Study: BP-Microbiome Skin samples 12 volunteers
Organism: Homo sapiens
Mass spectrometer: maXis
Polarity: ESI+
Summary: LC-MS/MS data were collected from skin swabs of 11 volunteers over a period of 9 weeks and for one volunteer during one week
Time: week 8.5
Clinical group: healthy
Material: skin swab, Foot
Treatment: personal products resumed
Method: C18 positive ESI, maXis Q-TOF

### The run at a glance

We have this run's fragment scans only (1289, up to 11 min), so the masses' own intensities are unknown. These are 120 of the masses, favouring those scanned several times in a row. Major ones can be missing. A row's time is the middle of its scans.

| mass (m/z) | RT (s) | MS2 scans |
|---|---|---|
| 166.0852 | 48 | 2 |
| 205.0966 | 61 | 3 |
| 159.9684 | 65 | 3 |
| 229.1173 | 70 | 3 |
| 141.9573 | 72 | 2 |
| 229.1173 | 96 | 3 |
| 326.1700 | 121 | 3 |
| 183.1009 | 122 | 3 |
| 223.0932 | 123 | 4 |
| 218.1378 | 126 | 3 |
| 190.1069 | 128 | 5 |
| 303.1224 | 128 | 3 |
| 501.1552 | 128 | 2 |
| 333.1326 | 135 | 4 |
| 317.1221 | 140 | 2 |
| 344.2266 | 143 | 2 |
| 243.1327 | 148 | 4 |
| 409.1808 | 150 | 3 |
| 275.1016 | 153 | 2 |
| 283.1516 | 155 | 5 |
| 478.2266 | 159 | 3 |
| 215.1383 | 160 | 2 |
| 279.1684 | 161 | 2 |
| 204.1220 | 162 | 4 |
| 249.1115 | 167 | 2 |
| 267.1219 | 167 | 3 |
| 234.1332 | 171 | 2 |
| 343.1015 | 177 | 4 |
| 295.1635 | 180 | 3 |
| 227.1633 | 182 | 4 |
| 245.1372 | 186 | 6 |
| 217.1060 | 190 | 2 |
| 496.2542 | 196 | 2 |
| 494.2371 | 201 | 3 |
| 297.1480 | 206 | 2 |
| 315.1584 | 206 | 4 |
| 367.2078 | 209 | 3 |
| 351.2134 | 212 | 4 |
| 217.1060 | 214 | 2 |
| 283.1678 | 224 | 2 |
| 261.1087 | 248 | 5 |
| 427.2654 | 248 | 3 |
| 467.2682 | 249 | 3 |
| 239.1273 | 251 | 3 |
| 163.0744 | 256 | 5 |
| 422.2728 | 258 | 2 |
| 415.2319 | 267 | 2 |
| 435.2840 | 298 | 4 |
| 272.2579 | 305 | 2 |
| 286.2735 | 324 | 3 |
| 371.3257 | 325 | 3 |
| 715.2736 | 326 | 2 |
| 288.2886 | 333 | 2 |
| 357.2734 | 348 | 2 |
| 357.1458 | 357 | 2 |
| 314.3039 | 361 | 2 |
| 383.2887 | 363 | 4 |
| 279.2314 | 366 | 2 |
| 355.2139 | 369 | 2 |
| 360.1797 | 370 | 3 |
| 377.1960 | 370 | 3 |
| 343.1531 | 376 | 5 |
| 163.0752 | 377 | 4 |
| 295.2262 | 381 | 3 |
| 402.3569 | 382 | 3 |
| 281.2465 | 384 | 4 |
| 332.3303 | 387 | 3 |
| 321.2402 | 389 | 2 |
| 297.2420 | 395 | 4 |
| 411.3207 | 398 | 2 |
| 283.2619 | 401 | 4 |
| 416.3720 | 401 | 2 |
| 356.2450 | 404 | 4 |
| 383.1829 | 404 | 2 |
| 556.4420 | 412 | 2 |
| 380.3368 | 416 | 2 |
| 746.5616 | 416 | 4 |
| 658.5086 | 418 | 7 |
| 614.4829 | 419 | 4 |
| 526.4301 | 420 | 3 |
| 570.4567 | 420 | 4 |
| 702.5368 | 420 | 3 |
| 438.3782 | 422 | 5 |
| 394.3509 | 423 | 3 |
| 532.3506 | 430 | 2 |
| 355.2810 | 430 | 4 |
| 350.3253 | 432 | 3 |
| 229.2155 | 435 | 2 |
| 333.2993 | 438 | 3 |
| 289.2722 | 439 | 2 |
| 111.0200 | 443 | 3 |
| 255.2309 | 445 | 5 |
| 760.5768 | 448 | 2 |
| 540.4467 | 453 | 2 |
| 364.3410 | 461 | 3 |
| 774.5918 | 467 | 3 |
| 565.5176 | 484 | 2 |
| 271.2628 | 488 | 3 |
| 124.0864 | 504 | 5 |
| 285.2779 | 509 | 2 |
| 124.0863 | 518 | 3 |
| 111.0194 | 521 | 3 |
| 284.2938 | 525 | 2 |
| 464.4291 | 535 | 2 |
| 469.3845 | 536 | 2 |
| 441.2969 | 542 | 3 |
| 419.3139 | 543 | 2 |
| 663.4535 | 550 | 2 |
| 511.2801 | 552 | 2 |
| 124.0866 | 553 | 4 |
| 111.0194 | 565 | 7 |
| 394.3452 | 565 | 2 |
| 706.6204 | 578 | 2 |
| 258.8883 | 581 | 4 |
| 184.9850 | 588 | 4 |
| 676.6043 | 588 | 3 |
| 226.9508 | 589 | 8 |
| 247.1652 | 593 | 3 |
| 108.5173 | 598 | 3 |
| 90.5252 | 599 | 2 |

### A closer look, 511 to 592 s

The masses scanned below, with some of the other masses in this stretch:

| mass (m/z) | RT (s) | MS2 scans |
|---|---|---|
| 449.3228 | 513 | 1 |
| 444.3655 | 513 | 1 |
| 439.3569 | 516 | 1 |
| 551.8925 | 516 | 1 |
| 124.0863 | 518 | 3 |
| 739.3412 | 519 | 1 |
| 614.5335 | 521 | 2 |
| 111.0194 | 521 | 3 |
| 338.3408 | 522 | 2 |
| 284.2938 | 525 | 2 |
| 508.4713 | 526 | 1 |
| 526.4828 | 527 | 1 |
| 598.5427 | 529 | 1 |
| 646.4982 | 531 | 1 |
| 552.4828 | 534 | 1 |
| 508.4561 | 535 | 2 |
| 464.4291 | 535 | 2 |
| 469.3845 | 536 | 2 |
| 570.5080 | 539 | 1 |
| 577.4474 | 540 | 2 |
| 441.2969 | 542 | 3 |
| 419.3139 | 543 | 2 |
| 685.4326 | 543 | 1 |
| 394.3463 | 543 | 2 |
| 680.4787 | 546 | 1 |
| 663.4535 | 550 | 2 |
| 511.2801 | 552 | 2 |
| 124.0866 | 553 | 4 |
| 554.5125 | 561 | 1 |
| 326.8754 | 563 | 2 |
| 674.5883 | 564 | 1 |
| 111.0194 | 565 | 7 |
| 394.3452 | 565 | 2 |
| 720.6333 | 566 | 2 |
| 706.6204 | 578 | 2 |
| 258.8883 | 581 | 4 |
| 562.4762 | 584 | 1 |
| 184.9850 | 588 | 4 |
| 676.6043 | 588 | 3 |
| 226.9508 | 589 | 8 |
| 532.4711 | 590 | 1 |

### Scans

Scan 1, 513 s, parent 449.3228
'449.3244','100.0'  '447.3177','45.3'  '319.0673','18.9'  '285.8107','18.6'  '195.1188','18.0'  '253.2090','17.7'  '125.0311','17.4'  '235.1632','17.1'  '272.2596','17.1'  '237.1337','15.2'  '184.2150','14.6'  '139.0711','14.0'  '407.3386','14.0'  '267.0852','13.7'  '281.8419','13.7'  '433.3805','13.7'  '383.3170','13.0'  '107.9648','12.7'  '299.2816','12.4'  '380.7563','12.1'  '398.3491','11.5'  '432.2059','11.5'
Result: Ion formula probably C25H46NaO5+. This ion alone may not settle the call. Some main peaks are unassigned, so the spectrum may be mixed.

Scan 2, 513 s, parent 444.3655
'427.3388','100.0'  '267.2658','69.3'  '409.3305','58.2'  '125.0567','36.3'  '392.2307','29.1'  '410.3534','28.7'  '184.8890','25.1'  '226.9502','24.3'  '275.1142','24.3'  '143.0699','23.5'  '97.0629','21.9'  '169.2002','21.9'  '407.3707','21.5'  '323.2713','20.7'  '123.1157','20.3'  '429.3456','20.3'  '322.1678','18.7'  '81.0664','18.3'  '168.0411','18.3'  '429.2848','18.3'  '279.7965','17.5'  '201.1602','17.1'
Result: Ion formula probably C25H50NO5+. A better scan would help confirm this.

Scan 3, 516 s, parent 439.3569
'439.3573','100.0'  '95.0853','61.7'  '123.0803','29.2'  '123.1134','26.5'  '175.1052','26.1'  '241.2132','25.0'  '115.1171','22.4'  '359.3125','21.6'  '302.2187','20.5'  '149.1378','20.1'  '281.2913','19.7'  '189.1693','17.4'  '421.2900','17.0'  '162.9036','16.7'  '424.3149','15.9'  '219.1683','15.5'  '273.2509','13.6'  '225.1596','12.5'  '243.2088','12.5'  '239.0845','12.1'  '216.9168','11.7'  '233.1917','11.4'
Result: Ion formula probably C30H47O2+. Some main peaks are unassigned, so the spectrum may be mixed.

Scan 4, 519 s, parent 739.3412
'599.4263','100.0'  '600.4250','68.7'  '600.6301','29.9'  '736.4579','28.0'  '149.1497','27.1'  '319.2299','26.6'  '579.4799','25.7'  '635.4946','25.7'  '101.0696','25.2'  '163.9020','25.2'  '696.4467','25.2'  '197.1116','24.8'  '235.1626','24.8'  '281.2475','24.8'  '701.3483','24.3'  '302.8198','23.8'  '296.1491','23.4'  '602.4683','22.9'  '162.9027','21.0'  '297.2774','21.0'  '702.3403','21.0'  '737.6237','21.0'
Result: Low-mass fragments fit 101.0696 C4H9N2O+. Formula: undetermined. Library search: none.

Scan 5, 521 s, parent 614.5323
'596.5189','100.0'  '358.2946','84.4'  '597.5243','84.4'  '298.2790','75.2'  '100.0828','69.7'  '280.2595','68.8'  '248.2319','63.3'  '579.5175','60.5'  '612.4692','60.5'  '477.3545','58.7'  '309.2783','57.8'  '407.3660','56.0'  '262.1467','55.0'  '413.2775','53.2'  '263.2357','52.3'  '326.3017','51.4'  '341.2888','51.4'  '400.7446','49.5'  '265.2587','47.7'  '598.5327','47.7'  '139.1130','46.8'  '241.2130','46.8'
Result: Ion formula probably C36H72NO6+. A better scan would help confirm this. Some main peaks are unassigned, so the spectrum may be mixed.

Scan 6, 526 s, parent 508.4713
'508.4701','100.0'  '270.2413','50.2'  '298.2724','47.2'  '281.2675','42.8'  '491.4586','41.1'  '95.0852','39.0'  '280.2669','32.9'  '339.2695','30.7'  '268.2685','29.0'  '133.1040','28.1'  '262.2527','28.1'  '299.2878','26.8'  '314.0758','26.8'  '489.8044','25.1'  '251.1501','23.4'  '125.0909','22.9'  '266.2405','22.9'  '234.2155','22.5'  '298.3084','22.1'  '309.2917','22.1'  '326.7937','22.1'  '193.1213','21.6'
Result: Ion formula probably C32H62NO3+. A better scan would help confirm this. Some main peaks are unassigned, so the spectrum may be mixed.

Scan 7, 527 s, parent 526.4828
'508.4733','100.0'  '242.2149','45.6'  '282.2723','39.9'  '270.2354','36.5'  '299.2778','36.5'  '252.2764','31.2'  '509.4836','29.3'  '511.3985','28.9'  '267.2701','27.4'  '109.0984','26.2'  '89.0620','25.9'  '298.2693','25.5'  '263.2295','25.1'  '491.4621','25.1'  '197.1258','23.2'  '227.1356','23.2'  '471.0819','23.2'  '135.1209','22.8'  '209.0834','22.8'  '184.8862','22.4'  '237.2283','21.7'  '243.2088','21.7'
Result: Ion formula probably C32H64NO4+. Some main peaks are unassigned, so the spectrum may be mixed.

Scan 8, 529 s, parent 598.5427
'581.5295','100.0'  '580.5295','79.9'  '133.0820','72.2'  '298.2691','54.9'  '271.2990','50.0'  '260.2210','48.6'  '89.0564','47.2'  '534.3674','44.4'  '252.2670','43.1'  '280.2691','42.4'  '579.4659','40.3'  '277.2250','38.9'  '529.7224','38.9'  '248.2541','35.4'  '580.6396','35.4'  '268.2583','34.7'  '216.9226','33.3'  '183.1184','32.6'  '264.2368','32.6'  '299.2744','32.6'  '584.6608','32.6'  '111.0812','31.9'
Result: Ion formula probably C36H72NO5+. A better scan would help confirm this. Some main peaks are unassigned, so the spectrum may be mixed.

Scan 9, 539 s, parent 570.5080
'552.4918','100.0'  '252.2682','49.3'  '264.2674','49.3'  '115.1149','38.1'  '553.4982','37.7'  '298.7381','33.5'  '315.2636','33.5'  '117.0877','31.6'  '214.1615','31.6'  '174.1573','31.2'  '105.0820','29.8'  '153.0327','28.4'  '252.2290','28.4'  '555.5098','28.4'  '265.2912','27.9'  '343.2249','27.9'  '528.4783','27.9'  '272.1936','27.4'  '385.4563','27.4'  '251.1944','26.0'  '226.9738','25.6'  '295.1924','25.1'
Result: Ion formula probably C34H68NO5+. Some main peaks are unassigned, so the spectrum may be mixed.

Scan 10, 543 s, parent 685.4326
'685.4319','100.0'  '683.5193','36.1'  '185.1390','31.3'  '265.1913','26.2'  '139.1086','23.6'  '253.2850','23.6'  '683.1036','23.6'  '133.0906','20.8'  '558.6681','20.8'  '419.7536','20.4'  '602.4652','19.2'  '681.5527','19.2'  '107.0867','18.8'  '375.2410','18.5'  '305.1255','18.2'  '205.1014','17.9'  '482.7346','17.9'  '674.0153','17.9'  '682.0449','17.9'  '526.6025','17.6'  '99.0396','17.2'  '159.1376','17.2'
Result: Ion formula probably C42H63NaO4P+. This ion alone may not settle the call. Some main peaks are unassigned, so the spectrum may be mixed.

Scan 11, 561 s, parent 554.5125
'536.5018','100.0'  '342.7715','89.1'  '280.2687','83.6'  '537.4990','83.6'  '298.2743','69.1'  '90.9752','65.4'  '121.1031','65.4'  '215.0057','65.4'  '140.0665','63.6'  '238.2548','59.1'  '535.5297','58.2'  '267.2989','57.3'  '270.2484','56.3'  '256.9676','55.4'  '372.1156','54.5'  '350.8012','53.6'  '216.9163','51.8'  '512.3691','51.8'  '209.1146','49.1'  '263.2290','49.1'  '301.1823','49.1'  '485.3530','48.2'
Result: Ion formula probably C34H68NO4+. Some main peaks are unassigned, so the spectrum may be mixed.

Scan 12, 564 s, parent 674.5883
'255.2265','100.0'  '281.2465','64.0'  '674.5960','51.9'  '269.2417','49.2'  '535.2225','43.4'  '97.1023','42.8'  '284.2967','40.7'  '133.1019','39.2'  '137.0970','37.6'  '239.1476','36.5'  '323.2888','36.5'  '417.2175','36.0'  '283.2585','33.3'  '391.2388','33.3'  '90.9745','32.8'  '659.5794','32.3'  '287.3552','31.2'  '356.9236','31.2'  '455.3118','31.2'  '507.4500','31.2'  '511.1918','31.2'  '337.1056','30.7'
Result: Low-mass fragments fit 137.0970 C9H13O+, 133.1019 C10H13+, 97.1023 C7H13+. Formula: undetermined. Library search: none.

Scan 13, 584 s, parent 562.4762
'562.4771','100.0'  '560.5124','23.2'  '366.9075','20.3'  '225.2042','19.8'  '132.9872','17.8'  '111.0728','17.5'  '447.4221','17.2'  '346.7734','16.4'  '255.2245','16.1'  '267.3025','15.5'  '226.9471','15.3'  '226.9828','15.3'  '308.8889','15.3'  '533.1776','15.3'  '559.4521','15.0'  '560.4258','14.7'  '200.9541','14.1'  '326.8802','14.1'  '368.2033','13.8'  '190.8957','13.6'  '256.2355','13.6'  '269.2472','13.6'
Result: The ion is C33H65NNaO4+. This ion alone may not settle the call. Some main peaks are unassigned, so the spectrum may be mixed.

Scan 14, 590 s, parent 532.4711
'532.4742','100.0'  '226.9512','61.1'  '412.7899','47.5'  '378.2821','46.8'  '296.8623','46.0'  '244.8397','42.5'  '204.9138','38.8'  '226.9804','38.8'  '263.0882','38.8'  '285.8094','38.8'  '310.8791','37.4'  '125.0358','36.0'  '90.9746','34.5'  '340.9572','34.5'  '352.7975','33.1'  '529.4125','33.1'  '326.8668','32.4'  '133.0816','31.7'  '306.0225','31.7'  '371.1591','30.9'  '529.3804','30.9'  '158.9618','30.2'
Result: Ion formula probably C32H63NNaO3+. This ion alone may not settle the call. Some main peaks are unassigned, so the spectrum may be mixed.

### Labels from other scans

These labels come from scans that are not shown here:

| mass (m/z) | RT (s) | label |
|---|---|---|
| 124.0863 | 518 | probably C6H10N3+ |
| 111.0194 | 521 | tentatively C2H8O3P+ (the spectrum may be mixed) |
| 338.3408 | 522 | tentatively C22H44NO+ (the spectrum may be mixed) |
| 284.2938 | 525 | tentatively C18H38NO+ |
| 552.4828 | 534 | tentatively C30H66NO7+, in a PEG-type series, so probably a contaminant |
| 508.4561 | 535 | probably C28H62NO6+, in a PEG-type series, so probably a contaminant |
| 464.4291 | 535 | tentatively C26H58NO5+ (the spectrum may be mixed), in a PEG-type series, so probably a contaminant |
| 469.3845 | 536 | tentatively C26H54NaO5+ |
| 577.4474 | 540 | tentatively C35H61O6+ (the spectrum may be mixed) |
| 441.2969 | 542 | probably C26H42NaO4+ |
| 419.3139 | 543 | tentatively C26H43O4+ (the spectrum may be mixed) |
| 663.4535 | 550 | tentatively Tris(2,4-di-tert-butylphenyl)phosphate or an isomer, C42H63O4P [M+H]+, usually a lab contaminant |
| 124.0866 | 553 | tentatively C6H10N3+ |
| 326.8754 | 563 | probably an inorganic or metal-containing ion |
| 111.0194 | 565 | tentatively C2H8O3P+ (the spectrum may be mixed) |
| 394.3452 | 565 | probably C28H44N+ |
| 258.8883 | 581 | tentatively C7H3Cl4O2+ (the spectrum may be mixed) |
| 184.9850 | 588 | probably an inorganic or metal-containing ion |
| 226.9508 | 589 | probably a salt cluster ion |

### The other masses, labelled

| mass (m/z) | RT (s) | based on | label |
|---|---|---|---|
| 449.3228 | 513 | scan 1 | tentatively C25H46NaO5+ (the spectrum may be mixed) |
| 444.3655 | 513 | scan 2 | tentatively C25H50NO5+ |
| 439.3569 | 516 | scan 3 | tentatively C30H47O2+ (the spectrum may be mixed) |
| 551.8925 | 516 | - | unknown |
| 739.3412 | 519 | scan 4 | unknown |
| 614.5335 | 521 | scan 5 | tentatively C36H72NO6+ (the spectrum may be mixed) |
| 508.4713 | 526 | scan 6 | tentatively C32H62NO3+ (the spectrum may be mixed) |
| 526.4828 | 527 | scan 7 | tentatively C32H64NO4+ (the spectrum may be mixed) |
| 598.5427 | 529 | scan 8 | tentatively C36H72NO5+ (the spectrum may be mixed) |
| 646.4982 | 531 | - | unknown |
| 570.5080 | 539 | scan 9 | tentatively C34H68NO5+ (the spectrum may be mixed) |
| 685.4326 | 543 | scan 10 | tentatively C42H63NaO4P+ (the spectrum may be mixed) |
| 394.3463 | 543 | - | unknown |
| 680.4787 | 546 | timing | probably [M+NH4]+ of the molecule that gives 663.4535 (tentatively Tris(2,4-di-tert-butylphenyl)phosphate or an isomer), usually a lab contaminant |
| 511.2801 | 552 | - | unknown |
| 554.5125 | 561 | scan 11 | tentatively C34H68NO4+ (the spectrum may be mixed) |
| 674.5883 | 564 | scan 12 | unknown |
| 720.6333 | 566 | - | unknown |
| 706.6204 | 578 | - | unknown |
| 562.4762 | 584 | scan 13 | probably C33H65NNaO4+ (the spectrum may be mixed) |
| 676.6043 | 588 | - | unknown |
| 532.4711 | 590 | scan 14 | tentatively C32H63NNaO3+ (the spectrum may be mixed) |

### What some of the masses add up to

- At 550 s, 2 masses probably come from one molecule, tentatively Tris(2,4-di-tert-butylphenyl)phosphate or an isomer (C42H63O4P), usually a lab contaminant: 663.4535 [M+H]+ and 680.4787 [M+NH4]+.